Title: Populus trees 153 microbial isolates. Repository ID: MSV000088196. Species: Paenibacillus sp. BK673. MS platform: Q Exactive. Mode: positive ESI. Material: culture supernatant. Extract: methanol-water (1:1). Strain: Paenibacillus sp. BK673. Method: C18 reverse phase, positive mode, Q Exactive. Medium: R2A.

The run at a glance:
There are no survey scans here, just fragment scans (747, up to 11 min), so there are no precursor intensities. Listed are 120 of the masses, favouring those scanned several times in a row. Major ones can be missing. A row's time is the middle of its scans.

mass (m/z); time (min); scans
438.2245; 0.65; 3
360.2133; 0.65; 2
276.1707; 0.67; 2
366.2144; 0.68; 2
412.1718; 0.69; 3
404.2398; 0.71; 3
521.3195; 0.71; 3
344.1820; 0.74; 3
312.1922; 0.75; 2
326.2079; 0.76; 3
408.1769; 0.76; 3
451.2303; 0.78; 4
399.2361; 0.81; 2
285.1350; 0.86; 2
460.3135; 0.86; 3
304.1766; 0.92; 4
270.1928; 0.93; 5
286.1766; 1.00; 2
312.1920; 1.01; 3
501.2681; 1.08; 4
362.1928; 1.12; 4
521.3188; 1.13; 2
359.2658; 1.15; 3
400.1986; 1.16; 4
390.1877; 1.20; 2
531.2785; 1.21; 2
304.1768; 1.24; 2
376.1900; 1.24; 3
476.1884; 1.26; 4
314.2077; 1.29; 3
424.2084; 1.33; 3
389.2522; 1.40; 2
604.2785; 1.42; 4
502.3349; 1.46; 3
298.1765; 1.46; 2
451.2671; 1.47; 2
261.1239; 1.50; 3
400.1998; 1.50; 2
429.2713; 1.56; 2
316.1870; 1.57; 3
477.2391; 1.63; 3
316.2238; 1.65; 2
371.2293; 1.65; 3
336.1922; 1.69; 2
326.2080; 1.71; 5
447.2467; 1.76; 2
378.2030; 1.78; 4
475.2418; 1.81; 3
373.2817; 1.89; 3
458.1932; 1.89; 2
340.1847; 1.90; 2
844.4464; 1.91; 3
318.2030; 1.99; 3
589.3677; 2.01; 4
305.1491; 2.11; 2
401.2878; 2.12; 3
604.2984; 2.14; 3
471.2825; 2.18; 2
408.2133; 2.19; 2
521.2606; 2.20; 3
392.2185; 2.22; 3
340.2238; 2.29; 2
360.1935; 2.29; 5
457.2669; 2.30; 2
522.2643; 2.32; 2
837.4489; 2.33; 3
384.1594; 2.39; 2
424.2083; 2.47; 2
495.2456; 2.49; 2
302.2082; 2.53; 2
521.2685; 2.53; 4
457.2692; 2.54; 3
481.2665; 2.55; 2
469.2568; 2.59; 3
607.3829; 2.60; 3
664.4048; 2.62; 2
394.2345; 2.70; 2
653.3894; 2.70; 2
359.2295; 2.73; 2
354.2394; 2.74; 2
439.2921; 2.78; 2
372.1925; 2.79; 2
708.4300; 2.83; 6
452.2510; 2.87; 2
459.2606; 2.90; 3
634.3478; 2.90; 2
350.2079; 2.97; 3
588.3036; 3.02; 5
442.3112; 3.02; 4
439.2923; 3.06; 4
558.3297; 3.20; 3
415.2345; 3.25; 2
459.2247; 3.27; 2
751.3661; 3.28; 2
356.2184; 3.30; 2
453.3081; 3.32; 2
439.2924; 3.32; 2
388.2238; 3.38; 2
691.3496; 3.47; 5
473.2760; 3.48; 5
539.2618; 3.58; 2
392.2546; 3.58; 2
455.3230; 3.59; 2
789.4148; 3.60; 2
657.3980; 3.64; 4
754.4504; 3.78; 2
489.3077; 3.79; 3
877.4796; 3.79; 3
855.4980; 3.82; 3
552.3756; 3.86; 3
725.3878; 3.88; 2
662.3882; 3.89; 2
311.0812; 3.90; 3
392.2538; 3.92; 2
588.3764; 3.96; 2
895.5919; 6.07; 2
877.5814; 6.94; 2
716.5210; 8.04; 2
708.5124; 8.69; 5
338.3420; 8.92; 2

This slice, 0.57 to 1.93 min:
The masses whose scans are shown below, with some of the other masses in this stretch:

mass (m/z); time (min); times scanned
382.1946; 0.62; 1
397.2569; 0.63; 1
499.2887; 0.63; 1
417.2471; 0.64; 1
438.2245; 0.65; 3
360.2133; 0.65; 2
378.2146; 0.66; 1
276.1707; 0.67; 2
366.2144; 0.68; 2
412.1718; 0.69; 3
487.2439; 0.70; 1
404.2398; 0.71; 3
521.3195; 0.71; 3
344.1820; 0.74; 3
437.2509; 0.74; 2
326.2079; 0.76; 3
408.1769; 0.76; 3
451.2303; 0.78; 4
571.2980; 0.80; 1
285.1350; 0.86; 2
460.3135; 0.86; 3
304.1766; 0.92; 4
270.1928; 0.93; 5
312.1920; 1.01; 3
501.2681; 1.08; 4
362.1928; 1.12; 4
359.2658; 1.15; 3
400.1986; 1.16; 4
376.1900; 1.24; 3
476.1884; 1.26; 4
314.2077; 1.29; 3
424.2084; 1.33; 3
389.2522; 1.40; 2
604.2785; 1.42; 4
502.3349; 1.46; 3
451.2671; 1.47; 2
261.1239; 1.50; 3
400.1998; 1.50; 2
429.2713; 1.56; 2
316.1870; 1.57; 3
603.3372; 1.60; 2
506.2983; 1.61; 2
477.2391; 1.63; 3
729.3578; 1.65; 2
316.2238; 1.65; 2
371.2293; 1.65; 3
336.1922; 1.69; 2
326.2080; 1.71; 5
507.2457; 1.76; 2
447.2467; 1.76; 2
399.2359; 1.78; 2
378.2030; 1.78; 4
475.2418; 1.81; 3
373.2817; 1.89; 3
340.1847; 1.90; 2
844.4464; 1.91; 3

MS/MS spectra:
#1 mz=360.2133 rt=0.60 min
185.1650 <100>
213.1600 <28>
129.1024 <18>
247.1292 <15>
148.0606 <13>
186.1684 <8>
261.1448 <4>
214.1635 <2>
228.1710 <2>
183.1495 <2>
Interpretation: Ion C16H30N3O6+, likely [M+H]+ of C16H29N3O6; structure open. Likely class: Polypeptides.
Annotated peaks: 247.1292 = C10H19N2O5+; 213.1600 = C11H21N2O2+; 185.1650 = C10H21N2O+; 148.0606 = C5H10NO4+
Possible structures for C16H29N3O6 [M+H]+ (probability): Leu-Val-Glu, CC(C)CC(N)C(=O)NC(C(=O)NC(CCC(=O)O)C(=O)O)C(C)C 0.07; Ile-Val-Glu, CCC(C)C(N)C(=O)NC(C(=O)NC(CCC(=O)O)C(=O)O)C(C)C 0.05; other 0.88

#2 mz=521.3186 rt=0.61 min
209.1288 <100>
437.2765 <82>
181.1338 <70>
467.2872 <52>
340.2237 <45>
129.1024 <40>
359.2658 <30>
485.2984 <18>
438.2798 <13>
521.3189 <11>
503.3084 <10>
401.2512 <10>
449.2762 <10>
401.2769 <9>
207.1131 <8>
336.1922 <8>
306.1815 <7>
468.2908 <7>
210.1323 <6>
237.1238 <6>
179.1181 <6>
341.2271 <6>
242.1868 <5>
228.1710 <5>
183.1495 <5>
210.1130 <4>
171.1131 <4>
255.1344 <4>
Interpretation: Tentative composition C23H45N4O9+.
Annotated peaks: 521.3189 = C23H45N4O9+ precursor; 503.3084 = C23H43N4O8+ loss of H2O; 485.2984 = C23H41N4O7+ loss of 2 H2O; 467.2872 = C23H39N4O6+ loss of 3 H2O; 401.2769 = C19H37N4O5+; 401.2512 = C16H37N2O9+; 359.2658 = C17H35N4O4+; 340.2237 = C17H30N3O4+; 255.1344 = C12H19N2O4+; 242.1868 = C12H24N3O2+; 237.1238 = C12H17N2O3+; 228.1710 = C11H22N3O2+; 210.1130 = C11H16NO3+; 209.1288 = C11H17N2O2+; 207.1131 = C11H15N2O2+; 183.1495 = C10H19N2O+; 181.1338 = C10H17N2O+; 179.1181 = C10H15N2O+; 171.1131 = C8H15N2O2+

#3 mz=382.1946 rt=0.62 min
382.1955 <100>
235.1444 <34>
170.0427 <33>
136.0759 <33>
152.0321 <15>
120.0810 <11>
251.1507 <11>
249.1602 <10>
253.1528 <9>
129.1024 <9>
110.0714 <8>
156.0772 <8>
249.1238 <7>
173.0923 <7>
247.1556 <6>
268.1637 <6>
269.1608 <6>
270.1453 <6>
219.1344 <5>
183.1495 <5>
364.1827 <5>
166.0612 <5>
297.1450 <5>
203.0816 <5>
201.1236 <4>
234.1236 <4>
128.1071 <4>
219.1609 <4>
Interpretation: Elutes with scan 1, and the two masses fit one molecule, C16H29N3O6, as [M+H]+ there and [M+Na]+ here. The ion is then C16H29N3NaO6+.
Annotated peaks: 382.1955 = C16H29N3NaO6+ precursor; 297.1450 = C14H21N2O5+; 270.1453 = C12H20N3O4+; 268.1637 = C11H23N3NaO3+; 253.1528 = C11H22N2NaO3+; 249.1602 = C14H21N2O2+; 249.1238 = C13H17N2O3+; 235.1444 = C13H19N2O2+; 219.1344 = C9H19N2O4+; 203.0816 = C11H11N2O2+; 201.1236 = C9H17N2O3+; 183.1495 = C10H19N2O+; 173.0923 = C7H13N2O3+; 170.0427 = C5H9NNaO4+; 166.0612 = C7H8N3O2+; 156.0772 = C6H10N3O2+; 152.0321 = C5H7NNaO3+; 136.0759 = C8H10NO+; 128.1071 = C7H14NO+; 120.0810 = C8H10N+; 110.0714 = C5H8N3+

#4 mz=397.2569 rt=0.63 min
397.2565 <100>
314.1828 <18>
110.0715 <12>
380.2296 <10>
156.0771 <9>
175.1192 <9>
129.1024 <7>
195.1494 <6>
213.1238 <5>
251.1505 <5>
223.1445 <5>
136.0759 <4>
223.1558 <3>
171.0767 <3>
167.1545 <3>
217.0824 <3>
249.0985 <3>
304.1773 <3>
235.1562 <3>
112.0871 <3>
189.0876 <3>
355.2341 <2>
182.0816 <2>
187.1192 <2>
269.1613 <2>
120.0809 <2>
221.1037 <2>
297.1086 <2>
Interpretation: Ion C18H33N6O4+, likely [M+H]+ of C18H32N6O4; structure open.
Annotated peaks: 397.2565 = C18H33N6O4+ precursor; 380.2296 = C18H30N5O4+ loss of NH3; 355.2341 = C17H31N4O4+ loss of CH2N2; 314.1828 = C13H24N5O4+ loss of C5H9N; 304.1773 = C15H22N5O2+; 269.1613 = C12H21N4O3+; 251.1505 = C12H19N4O2+; 235.1562 = C12H19N4O+; 223.1558 = C11H19N4O+; 223.1445 = C12H19N2O2+; 221.1037 = C10H13N4O2+; 213.1238 = C10H17N2O3+; 195.1494 = C11H19N2O+; 187.1192 = C7H15N4O2+; 182.0816 = C9H12NO3+; 175.1192 = C6H15N4O2+; 171.0767 = C7H11N2O3+; 167.1545 = C10H19N2+; 156.0771 = C6H10N3O2+; 136.0759 = C8H10NO+; 120.0809 = C8H10N+; 112.0871 = C5H10N3+; 110.0715 = C5H8N3+

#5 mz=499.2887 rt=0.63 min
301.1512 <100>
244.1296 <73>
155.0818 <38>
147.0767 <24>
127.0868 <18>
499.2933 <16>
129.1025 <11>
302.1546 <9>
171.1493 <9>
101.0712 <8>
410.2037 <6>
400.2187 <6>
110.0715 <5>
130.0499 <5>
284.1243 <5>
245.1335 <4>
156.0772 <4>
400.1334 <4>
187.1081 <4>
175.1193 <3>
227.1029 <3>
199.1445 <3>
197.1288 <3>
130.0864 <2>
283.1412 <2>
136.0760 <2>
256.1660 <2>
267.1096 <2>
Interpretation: Ion C22H39N6O7+, likely [M+H]+ of C22H38N6O7; structure open. Likely class: Polypeptides.
Annotated peaks: 499.2933 = C22H39N6O7+ precursor; 410.2037 = C18H28N5O6+ loss of C4H11NO; 400.2187 = C17H30N5O6+ loss of C5H9NO; 301.1512 = C12H21N4O5+; 284.1243 = C12H18N3O5+; 244.1296 = C10H18N3O4+; 171.1493 = C9H19N2O+; 156.0772 = C6H10N3O2+; 155.0818 = C7H11N2O2+; 147.0767 = C5H11N2O3+; 130.0499 = C5H8NO3+; 127.0868 = C6H11N2O+; 110.0715 = C5H8N3+; 101.0712 = C4H9N2O+
Possible structures for C22H38N6O7 [M+H]+ (probability): CC(C)C(N)C(=O)NC(C(=O)NCC(=O)N1CCCC1C(=O)NC(CCC(N)=O)C(=O)O)C(C)C (in silico) 0.17; other 0.83

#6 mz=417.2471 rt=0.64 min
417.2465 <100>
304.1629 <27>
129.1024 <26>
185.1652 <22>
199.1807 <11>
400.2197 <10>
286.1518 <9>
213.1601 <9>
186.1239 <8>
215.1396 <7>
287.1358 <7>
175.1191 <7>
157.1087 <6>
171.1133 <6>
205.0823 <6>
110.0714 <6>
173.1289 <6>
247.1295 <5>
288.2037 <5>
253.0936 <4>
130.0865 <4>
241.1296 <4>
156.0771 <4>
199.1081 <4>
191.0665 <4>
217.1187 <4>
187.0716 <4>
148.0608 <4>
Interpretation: Ion C17H33N6O6+, likely [M+H]+ of C17H32N6O6; structure open. This scan alone may not settle the call.
Annotated peaks: 417.2465 = C17H33N6O6+ precursor; 400.2197 = C17H30N5O6+ loss of NH3; 288.2037 = C12H26N5O3+; 287.1358 = C11H19N4O5+; 286.1518 = C11H20N5O4+; 247.1295 = C10H19N2O5+; 241.1296 = C10H17N4O3+; 217.1187 = C9H17N2O4+; 215.1396 = C10H19N2O3+; 213.1601 = C11H21N2O2+; 205.0823 = C7H13N2O5+; 199.1807 = C11H23N2O+; 199.1081 = C9H15N2O3+; 191.0665 = C6H11N2O5+; 187.0716 = C7H11N2O4+; 186.1239 = C8H16N3O2+; 185.1652 = C10H21N2O+; 175.1191 = C6H15N4O2+; 173.1289 = C8H17N2O2+; 171.1133 = C8H15N2O2+; 157.1087 = C6H13N4O+; 156.0771 = C6H10N3O2+; 148.0608 = C5H10NO4+; 130.0865 = C6H12NO2+; 110.0714 = C5H8N3+

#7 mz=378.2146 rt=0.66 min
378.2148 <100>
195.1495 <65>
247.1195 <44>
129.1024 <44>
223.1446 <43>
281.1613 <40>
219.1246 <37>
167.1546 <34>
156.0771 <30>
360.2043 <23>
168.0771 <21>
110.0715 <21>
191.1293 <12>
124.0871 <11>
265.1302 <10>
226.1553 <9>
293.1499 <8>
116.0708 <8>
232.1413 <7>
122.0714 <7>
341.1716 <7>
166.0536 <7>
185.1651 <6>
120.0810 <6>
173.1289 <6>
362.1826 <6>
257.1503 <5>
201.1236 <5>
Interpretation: Tentative composition C18H28N5O4+.
Annotated peaks: 378.2148 = C18H28N5O4+ precursor; 362.1826 = C17H24N5O4+ loss of CH4; 360.2043 = C18H26N5O3+ loss of H2O; 293.1499 = C15H21N2O4+ loss of C3H7N3; 281.1613 = C13H21N4O3+ loss of C5H7NO; 265.1302 = C12H17N4O3+; 257.1503 = C12H21N2O4+; 247.1195 = C12H15N4O2+; 232.1413 = C8H18N5O3+; 226.1553 = C11H20N3O2+; 223.1446 = C12H19N2O2+; 219.1246 = C11H15N4O+; 201.1236 = C9H17N2O3+; 195.1495 = C11H19N2O+; 191.1293 = C10H15N4+; 185.1651 = C10H21N2O+; 173.1289 = C8H17N2O2+; 168.0771 = C7H10N3O2+; 167.1546 = C10H19N2+; 166.0536 = C11H6N2+•; 156.0771 = C6H10N3O2+; 124.0871 = C6H10N3+; 122.0714 = C6H8N3+; 120.0810 = C8H10N+; 116.0708 = C5H10NO2+; 110.0715 = C5H8N3+

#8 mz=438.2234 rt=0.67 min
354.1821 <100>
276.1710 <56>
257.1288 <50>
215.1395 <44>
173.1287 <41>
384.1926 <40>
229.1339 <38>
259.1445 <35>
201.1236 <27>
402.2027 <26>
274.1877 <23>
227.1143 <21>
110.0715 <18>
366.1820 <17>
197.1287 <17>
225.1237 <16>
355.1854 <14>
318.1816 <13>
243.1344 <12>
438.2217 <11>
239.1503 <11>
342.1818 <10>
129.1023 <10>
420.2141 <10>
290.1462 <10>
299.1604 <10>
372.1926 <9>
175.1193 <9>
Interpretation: Ion C21H32N3O7+, likely [M+H]+ of C21H31N3O7; structure open.
Annotated peaks: 438.2217 = C21H32N3O7+ precursor; 420.2141 = C21H30N3O6+ loss of H2O; 402.2027 = C21H28N3O5+ loss of 2 H2O; 384.1926 = C21H26N3O4+ loss of 3 H2O; 372.1926 = C20H26N3O4+; 366.1820 = C21H24N3O3+; 354.1821 = C20H24N3O3+; 342.1818 = C19H24N3O3+; 318.1816 = C17H24N3O3+; 299.1604 = C14H23N2O5+; 276.1710 = C15H22N3O2+; 259.1445 = C15H19N2O2+; 257.1288 = C15H17N2O2+; 243.1344 = C11H19N2O4+; 229.1339 = C14H17N2O+; 225.1237 = C11H17N2O3+; 215.1395 = C10H19N2O3+; 201.1236 = C9H17N2O3+; 197.1287 = C10H17N2O2+; 173.1287 = C8H17N2O2+; 110.0715 = C5H8N3+

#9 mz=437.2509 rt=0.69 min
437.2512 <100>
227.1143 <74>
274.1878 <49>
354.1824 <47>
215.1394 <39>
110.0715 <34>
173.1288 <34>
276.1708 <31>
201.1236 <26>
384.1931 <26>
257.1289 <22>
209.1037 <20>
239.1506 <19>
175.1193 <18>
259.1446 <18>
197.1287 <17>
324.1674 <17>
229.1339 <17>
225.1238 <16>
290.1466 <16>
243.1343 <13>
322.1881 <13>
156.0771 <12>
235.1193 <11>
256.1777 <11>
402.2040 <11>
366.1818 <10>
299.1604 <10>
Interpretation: Tentative composition C20H33N6O5+. The call may need more than this one scan.
Annotated peaks: 437.2512 = C20H33N6O5+ precursor; 324.1674 = C14H22N5O4+; 322.1881 = C15H24N5O3+; 299.1604 = C14H23N2O5+; 290.1466 = C10H20N5O5+; 276.1708 = C15H22N3O2+; 274.1878 = C11H24N5O3+; 259.1446 = C15H19N2O2+; 257.1289 = C15H17N2O2+; 256.1777 = C11H22N5O2+; 243.1343 = C11H19N2O4+; 239.1506 = C11H19N4O2+; 235.1193 = C11H15N4O2+; 229.1339 = C14H17N2O+; 227.1143 = C9H15N4O3+; 225.1238 = C11H17N2O3+; 215.1394 = C10H19N2O3+; 209.1037 = C9H13N4O2+; 201.1236 = C9H17N2O3+; 197.1287 = C10H17N2O2+; 175.1193 = C6H15N4O2+; 173.1288 = C8H17N2O2+; 156.0771 = C6H10N3O2+; 110.0715 = C5H8N3+

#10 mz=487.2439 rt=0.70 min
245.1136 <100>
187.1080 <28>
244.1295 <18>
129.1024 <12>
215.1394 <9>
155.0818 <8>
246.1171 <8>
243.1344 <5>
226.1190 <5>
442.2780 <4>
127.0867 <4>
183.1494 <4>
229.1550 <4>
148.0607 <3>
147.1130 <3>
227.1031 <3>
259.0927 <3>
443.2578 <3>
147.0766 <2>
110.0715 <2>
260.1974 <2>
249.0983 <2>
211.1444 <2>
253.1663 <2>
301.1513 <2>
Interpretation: Small ions: 155.0818 C7H11N2O2+. No confident formula. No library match.

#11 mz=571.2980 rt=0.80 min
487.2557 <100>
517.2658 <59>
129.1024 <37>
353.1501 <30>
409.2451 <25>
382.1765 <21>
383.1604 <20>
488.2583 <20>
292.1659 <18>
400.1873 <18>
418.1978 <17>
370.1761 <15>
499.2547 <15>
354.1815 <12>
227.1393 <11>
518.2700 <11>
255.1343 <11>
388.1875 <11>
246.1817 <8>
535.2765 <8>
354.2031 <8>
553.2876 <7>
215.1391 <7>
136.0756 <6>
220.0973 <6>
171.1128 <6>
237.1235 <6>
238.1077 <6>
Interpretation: Tentative composition C26H43N4O10+.
Annotated peaks: 553.2876 = C26H41N4O9+ loss of H2O; 535.2765 = C26H39N4O8+ loss of 2 H2O; 517.2658 = C26H37N4O7+ loss of 3 H2O; 418.1978 = C23H30O7+•; 409.2451 = C20H33N4O5+; 400.1873 = C23H28O6+•; 388.1875 = C22H28O6+•; 382.1765 = C23H26O5+•; 354.2031 = C17H28N3O5+; 292.1659 = C15H22N3O3+; 255.1343 = C12H19N2O4+; 246.1817 = C11H24N3O3+; 238.1077 = C12H16NO4+; 237.1235 = C12H17N2O3+; 227.1393 = C11H19N2O3+; 220.0973 = C12H14NO3+; 215.1391 = C10H19N2O3+; 171.1128 = C8H15N2O2+; 136.0756 = C8H10NO+

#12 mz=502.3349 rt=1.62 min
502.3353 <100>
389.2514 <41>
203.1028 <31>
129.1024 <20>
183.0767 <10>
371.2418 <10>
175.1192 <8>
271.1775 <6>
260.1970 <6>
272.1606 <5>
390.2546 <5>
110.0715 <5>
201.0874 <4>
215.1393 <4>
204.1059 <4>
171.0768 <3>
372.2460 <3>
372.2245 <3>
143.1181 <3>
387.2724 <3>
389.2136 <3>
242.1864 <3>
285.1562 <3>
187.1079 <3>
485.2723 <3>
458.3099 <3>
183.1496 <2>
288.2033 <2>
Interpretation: Ion C22H44N7O6+, likely [M+H]+ of C22H43N7O6; structure open. This scan alone may not settle the call.
Annotated peaks: 502.3353 = C22H44N7O6+ precursor; 458.3099 = C20H40N7O5+ loss of C2H4O; 389.2514 = C16H33N6O5+; 389.2136 = C15H29N6O6+; 387.2724 = C17H35N6O4+; 372.2245 = C16H30N5O5+; 288.2033 = C12H26N5O3+; 285.1562 = C12H21N4O4+; 272.1606 = C12H22N3O4+; 271.1775 = C12H23N4O3+; 260.1970 = C12H26N3O3+; 242.1864 = C12H24N3O2+; 215.1393 = C10H19N2O3+; 203.1028 = C8H15N2O4+; 201.0874 = C8H13N2O4+; 187.1079 = C8H15N2O3+; 183.1496 = C10H19N2O+; 183.0767 = C8H11N2O3+; 175.1192 = C6H15N4O2+; 171.0768 = C7H11N2O3+; 143.1181 = C7H15N2O+; 110.0715 = C5H8N3+

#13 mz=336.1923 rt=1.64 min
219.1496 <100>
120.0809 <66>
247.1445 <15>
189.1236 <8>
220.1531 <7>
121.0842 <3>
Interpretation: [M+H]+ of C17H25N3O4; a weak lead is Phe-Val-Ala, CC(NC(=O)C(NC(=O)C(N)Cc1ccccc1)C(C)C)C(=O)O or something close to it.
Annotated peaks: 247.1445 = C14H19N2O2+ loss of C3H7NO2; 219.1496 = C13H19N2O+; 189.1236 = C8H17N2O3+; 120.0809 = C8H10N+
Possible structures for C17H25N3O4 [M+H]+ (probability): Phe-Val-Ala, CC(NC(=O)C(NC(=O)C(N)Cc1ccccc1)C(C)C)C(=O)O 0.35; other 0.65

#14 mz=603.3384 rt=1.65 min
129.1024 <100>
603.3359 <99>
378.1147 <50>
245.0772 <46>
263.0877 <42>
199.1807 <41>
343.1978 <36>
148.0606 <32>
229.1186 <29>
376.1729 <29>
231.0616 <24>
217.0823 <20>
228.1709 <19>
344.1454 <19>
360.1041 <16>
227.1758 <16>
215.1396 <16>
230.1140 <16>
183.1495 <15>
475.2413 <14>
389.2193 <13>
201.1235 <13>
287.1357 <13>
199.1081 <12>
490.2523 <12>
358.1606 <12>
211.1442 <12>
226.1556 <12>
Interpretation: Ion C26H47N6O10+, likely [M+H]+ of C26H46N6O10; structure open.
Annotated peaks: 603.3359 = C26H47N6O10+ precursor; 490.2523 = C20H36N5O9+; 475.2413 = C20H35N4O9+; 389.2193 = C22H31NO5+•; 378.1147 = C13H20N3O10+; 360.1041 = C13H18N3O9+; 358.1606 = C15H24N3O7+; 344.1454 = C14H22N3O7+; 287.1357 = C11H19N4O5+; 263.0877 = C9H15N2O7+; 245.0772 = C9H13N2O6+; 231.0616 = C8H11N2O6+; 230.1140 = C9H16N3O4+; 229.1186 = C10H17N2O4+; 228.1709 = C11H22N3O2+; 227.1758 = C12H23N2O2+; 226.1556 = C11H20N3O2+; 217.0823 = C8H13N2O5+; 215.1396 = C10H19N2O3+; 211.1442 = C11H19N2O2+; 201.1235 = C9H17N2O3+; 199.1807 = C11H23N2O+; 199.1081 = C9H15N2O3+; 183.1495 = C10H19N2O+; 148.0606 = C5H10NO4+

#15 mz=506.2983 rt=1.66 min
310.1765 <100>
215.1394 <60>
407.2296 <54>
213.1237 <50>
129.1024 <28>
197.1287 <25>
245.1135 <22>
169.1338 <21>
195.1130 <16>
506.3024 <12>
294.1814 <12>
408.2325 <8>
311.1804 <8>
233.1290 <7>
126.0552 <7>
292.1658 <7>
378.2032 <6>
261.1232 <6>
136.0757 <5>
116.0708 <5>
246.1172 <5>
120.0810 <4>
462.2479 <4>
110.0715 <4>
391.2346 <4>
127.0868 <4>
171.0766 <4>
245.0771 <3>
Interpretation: Ion C25H40N5O6+, likely [M+H]+ of C25H39N5O6; structure open. Likely class: Polypeptides.
Annotated peaks: 506.3024 = C25H40N5O6+ precursor; 407.2296 = C20H31N4O5+ loss of C5H9NO; 378.2032 = C19H28N3O5+; 310.1765 = C15H24N3O4+; 294.1814 = C15H24N3O3+; 292.1658 = C15H22N3O3+; 261.1232 = C14H17N2O3+; 245.1135 = C10H17N2O5+; 233.1290 = C13H17N2O2+; 215.1394 = C10H19N2O3+; 213.1237 = C10H17N2O3+; 197.1287 = C10H17N2O2+; 195.1130 = C10H15N2O2+; 169.1338 = C9H17N2O+; 136.0757 = C8H10NO+; 126.0552 = C6H8NO2+; 120.0810 = C8H10N+; 116.0708 = C5H10NO2+; 110.0715 = C5H8N3+
Possible structures for C25H39N5O6 [M+H]+ (probability): CC(C)C(N)C(=O)N1CCCC1C(=O)N1CCCC1C(=O)N1CCCC1C(=O)N1CCCC1C(=O)O (in silico) 0.20; other 0.80

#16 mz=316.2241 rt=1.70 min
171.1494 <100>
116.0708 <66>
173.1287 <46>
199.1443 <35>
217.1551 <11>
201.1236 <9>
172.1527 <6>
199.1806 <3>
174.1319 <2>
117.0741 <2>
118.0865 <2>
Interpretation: Ion C15H30N3O4+, likely [M+H]+ of C15H29N3O4; structure open.
Annotated peaks: 217.1551 = C10H21N2O3+ loss of C5H9NO; 201.1236 = C9H17N2O3+; 199.1443 = C10H19N2O2+; 173.1287 = C8H17N2O2+; 171.1494 = C9H19N2O+; 116.0708 = C5H10NO2+
Possible structures for C15H29N3O4 [M+H]+ (probability): CC(C)C(N)C(=O)NC(C(=O)NC(C(=O)O)C(C)C)C(C)C 0.46; other 0.54

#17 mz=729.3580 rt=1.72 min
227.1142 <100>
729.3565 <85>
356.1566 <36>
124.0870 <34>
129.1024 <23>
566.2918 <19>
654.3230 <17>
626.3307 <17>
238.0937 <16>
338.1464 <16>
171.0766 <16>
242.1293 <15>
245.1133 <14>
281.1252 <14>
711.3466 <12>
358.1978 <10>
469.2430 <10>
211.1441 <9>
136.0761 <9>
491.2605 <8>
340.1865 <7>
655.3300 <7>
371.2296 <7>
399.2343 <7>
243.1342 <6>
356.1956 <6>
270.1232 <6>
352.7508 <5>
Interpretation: Ion C34H49N8O10+, likely [M+H]+ of C34H48N8O10; structure open. Likely class: Polypeptides.
Annotated peaks: 729.3565 = C34H49N8O10+ precursor; 711.3466 = C34H47N8O9+ loss of H2O; 654.3230 = C32H44N7O8+ loss of C2H5NO2; 626.3307 = C31H44N7O7+; 566.2918 = C25H40N7O8+; 469.2430 = C24H37O9+; 340.1865 = C16H26N3O5+; 338.1464 = C14H20N5O5+; 270.1232 = C15H16N3O2+; 245.1133 = C10H17N2O5+; 242.1293 = C14H16N3O+; 238.0937 = C9H12N5O3+; 227.1142 = C9H15N4O3+; 211.1441 = C11H19N2O2+; 171.0766 = C7H11N2O3+; 136.0761 = C8H10NO+; 124.0870 = C6H10N3+

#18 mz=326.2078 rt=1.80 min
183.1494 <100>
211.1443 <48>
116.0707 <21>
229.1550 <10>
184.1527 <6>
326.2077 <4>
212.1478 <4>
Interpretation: Ion C16H28N3O4+, likely [M+H]+ of C16H27N3O4; structure open.
Annotated peaks: 326.2077 = C16H28N3O4+ precursor; 229.1550 = C11H21N2O3+ loss of C5H7NO; 211.1443 = C11H19N2O2+; 183.1494 = C10H19N2O+; 116.0707 = C5H10NO2+
Possible structures for C16H27N3O4 [M+H]+ (probability): Pro-Ile-Pro, CCC(C)C(NC(=O)C1CCCN1)C(=O)N1CCCC1C(=O)O 0.47; Pro-Leu-Pro, CC(C)CC(NC(=O)C1CCCN1)C(=O)N1CCCC1C(=O)O 0.14; other 0.39

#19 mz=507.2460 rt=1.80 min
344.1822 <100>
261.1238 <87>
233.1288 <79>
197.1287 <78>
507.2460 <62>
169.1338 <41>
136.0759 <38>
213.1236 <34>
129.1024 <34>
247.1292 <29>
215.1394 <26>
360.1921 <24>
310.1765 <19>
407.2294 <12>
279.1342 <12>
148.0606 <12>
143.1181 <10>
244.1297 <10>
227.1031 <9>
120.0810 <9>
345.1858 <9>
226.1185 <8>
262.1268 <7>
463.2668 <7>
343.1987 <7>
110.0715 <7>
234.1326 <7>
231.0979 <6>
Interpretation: Ion C24H35N4O8+, likely [M+H]+ of C24H34N4O8; structure open. Likely class: Polypeptides.
Annotated peaks: 507.2460 = C24H35N4O8+ precursor; 407.2294 = C20H31N4O5+; 360.1921 = C19H26N3O4+; 344.1822 = C15H26N3O6+; 343.1987 = C15H27N4O5+; 310.1765 = C15H24N3O4+; 279.1342 = C14H19N2O4+; 261.1238 = C14H17N2O3+; 247.1292 = C10H19N2O5+; 244.1297 = C10H18N3O4+; 233.1288 = C13H17N2O2+; 231.0979 = C9H15N2O5+; 227.1031 = C10H15N2O4+; 226.1185 = C10H16N3O3+; 215.1394 = C10H19N2O3+; 213.1236 = C10H17N2O3+; 197.1287 = C10H17N2O2+; 169.1338 = C9H17N2O+; 148.0606 = C5H10NO4+; 143.1181 = C7H15N2O+; 136.0759 = C8H10NO+; 120.0810 = C8H10N+; 110.0715 = C5H8N3+
Possible structures for C24H34N4O8 [M+H]+ (probability): CC(C)C(NC(=O)C1CCCN1C(=O)C(N)Cc1ccc(O)cc1)C(=O)NC(CCC(=O)O)C(=O)O (in silico) 0.16; other 0.84

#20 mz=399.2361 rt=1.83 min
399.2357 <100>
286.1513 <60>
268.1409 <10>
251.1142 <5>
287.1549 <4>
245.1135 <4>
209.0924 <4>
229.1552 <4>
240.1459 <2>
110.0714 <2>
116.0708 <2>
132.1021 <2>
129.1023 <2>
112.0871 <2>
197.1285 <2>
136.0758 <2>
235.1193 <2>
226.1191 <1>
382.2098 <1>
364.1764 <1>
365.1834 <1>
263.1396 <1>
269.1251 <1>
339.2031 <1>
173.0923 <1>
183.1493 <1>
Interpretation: Ion C17H31N6O5+, likely [M+H]+ of C17H30N6O5; structure open.
Annotated peaks: 399.2357 = C17H31N6O5+ precursor; 286.1513 = C11H20N5O4+; 268.1409 = C11H18N5O3+; 251.1142 = C11H15N4O3+; 245.1135 = C10H17N2O5+; 240.1459 = C10H18N5O2+; 229.1552 = C11H21N2O3+; 209.0924 = C10H13N2O3+

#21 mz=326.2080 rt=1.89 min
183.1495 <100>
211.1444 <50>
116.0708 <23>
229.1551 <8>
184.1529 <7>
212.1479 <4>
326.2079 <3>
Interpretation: Ion C16H28N3O4+, likely [M+H]+ of C16H27N3O4; structure open.
Annotated peaks: 326.2079 = C16H28N3O4+ precursor; 229.1551 = C11H21N2O3+ loss of C5H7NO; 211.1444 = C11H19N2O2+; 183.1495 = C10H19N2O+; 116.0708 = C5H10NO2+
Possible structures for C16H27N3O4 [M+H]+ (probability): Pro-Ile-Pro, CCC(C)C(NC(=O)C1CCCN1)C(=O)N1CCCC1C(=O)O 0.47; Pro-Leu-Pro, CC(C)CC(NC(=O)C1CCCN1)C(=O)N1CCCC1C(=O)O 0.14; other 0.39

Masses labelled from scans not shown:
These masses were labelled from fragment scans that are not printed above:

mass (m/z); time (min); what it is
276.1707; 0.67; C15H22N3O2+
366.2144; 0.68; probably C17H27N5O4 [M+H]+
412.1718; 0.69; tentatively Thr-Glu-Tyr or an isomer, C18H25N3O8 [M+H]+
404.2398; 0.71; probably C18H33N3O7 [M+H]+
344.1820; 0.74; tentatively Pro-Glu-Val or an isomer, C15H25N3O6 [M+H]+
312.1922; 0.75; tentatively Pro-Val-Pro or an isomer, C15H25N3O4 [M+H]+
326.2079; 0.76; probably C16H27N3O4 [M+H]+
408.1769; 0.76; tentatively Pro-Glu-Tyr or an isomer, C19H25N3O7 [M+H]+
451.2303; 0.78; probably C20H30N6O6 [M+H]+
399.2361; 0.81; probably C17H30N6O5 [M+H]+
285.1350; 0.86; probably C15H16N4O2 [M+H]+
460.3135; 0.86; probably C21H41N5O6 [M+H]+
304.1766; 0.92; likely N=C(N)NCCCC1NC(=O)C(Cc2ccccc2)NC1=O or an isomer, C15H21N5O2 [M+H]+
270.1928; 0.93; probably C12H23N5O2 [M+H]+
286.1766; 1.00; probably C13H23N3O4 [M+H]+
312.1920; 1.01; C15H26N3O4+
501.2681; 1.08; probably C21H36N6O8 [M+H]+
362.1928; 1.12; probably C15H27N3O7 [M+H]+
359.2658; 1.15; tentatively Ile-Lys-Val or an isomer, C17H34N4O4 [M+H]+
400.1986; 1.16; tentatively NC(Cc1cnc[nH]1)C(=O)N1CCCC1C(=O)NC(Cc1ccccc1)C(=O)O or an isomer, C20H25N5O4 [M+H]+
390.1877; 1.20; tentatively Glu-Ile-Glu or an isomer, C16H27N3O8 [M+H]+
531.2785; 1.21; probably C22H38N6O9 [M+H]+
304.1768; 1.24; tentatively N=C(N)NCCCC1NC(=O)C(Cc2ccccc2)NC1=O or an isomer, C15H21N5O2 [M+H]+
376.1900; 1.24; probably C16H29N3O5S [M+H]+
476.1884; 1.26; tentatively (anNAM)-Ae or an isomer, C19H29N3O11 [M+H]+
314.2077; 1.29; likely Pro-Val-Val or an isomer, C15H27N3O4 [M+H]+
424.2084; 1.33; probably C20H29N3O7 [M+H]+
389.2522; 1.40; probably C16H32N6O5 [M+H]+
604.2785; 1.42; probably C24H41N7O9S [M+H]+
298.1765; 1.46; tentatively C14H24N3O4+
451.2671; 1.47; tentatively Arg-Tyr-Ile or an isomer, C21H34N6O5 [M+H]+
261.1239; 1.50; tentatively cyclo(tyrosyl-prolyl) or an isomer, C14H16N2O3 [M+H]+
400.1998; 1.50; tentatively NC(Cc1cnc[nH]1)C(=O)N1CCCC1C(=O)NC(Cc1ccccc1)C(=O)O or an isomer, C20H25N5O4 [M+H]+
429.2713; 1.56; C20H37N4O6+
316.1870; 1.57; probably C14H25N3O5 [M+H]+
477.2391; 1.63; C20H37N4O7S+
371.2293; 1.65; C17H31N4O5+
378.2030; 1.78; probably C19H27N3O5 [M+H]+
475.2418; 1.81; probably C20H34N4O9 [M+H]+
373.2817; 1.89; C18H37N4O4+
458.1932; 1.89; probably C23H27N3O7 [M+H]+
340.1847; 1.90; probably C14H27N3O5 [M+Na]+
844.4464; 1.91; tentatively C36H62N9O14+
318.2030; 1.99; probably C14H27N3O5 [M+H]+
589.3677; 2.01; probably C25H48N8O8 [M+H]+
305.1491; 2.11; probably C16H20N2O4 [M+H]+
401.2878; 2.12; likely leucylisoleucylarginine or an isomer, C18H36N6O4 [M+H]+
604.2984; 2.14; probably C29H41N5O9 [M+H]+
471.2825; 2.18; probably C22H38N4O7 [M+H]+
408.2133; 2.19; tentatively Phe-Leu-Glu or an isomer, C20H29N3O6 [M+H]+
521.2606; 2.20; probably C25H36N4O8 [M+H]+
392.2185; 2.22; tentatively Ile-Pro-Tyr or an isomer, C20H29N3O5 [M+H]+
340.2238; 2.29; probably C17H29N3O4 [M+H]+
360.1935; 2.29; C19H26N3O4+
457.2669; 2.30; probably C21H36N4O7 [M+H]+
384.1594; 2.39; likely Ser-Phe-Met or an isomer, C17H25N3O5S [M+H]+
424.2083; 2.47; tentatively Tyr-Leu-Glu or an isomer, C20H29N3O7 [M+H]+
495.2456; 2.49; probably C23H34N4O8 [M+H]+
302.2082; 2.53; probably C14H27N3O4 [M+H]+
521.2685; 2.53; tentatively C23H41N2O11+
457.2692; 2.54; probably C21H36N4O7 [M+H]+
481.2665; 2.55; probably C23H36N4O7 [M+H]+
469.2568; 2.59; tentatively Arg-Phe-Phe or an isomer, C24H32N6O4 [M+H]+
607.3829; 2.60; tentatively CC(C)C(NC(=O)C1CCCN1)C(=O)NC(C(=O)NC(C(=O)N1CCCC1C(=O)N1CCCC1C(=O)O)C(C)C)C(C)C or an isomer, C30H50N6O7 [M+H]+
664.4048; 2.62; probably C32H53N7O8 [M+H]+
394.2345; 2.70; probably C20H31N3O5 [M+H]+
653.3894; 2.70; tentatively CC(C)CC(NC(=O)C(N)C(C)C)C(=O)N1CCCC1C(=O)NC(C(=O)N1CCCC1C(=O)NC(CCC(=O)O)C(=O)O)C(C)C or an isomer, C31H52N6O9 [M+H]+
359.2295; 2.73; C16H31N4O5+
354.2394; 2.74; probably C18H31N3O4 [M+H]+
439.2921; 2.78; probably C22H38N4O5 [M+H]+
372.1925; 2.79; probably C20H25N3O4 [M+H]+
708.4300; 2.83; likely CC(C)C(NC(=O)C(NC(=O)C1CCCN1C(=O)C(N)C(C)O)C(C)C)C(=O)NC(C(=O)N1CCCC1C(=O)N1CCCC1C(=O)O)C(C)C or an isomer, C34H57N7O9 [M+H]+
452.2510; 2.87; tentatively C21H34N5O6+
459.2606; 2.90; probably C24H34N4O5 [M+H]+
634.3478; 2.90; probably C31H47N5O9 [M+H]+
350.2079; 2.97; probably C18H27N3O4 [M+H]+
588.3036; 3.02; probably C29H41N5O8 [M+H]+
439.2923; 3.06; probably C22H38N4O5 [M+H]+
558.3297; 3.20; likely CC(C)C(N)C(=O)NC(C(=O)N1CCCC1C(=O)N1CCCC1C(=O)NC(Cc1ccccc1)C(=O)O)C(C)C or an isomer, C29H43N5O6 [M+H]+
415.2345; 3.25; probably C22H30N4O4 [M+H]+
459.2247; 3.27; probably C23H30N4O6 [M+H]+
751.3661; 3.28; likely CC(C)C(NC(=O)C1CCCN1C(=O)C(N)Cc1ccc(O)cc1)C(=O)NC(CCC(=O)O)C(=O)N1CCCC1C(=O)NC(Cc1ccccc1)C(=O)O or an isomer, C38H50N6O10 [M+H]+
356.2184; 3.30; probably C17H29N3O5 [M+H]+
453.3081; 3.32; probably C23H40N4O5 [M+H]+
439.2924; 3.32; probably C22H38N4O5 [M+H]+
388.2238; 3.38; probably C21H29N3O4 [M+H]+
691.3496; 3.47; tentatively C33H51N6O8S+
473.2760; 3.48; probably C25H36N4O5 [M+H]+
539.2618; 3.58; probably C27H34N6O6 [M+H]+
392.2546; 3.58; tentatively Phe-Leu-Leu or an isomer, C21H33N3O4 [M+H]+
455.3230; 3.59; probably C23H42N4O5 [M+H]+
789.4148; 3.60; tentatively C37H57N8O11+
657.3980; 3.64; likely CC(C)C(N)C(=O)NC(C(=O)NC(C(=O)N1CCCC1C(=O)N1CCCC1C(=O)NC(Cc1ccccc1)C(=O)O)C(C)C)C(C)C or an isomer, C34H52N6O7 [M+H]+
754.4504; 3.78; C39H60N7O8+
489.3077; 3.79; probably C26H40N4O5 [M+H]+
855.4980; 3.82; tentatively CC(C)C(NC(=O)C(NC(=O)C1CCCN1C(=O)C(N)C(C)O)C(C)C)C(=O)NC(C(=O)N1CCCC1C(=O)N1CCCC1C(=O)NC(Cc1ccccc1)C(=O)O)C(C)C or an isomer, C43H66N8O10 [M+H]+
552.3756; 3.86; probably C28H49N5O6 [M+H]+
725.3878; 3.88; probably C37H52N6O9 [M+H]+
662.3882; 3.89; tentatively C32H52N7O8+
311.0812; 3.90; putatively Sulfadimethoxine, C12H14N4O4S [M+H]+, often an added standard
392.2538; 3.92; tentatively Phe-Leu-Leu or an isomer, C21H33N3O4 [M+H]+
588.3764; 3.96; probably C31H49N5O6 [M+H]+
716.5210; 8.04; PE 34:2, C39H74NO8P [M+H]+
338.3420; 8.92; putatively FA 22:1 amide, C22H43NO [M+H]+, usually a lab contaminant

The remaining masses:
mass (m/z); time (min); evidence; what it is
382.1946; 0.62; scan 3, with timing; probably [M+Na]+ of the molecule that gives 360.2133 (C16H29N3O6)
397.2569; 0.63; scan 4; probably C18H32N6O4 [M+H]+
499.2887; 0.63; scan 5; probably C22H38N6O7 [M+H]+
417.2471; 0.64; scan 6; probably C17H32N6O6 [M+H]+
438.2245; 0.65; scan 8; probably C21H31N3O7 [M+H]+
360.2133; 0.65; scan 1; probably C16H29N3O6 [M+H]+
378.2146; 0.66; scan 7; tentatively C18H28N5O4+
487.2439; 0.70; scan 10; not assigned
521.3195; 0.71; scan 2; tentatively C23H45N4O9+
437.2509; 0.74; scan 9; tentatively C20H33N6O5+
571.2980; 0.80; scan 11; tentatively C26H43N4O10+
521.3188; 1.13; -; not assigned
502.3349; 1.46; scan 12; probably C22H43N7O6 [M+H]+
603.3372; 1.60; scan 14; probably C26H46N6O10 [M+H]+
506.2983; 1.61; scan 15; probably C25H39N5O6 [M+H]+
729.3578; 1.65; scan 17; probably C34H48N8O10 [M+H]+
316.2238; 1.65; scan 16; probably C15H29N3O4 [M+H]+
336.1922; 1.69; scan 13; tentatively Phe-Val-Ala or an isomer, C17H25N3O4 [M+H]+
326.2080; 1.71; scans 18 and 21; probably C16H27N3O4 [M+H]+
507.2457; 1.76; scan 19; probably C24H34N4O8 [M+H]+
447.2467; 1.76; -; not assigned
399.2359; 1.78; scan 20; probably C17H30N6O5 [M+H]+
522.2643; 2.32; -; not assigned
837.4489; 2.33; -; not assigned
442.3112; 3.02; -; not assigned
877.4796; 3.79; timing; probably [M+Na]+ of the molecule that gives 855.4980 (C43H66N8O10)
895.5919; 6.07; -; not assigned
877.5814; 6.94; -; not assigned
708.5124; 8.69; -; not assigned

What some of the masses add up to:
- At 0.65 min, 2 masses probably come from one molecule, C16H29N3O6: 360.2133 [M+H]+ and 382.1946 [M+Na]+.
- At 3.82 min, 2 masses probably come from one molecule, tentatively CC(C)C(NC(=O)C(NC(=O)C1CCCN1C(=O)C(N)C(C)O)C(C)C)C(=O)NC(C(=O)N1CCCC1C(=O)N1CCCC1C(=O)NC(Cc1ccccc1)C(=O)O)C(C)C or an isomer (C43H66N8O10): 855.4980 [M+H]+ and 877.4796 [M+Na]+.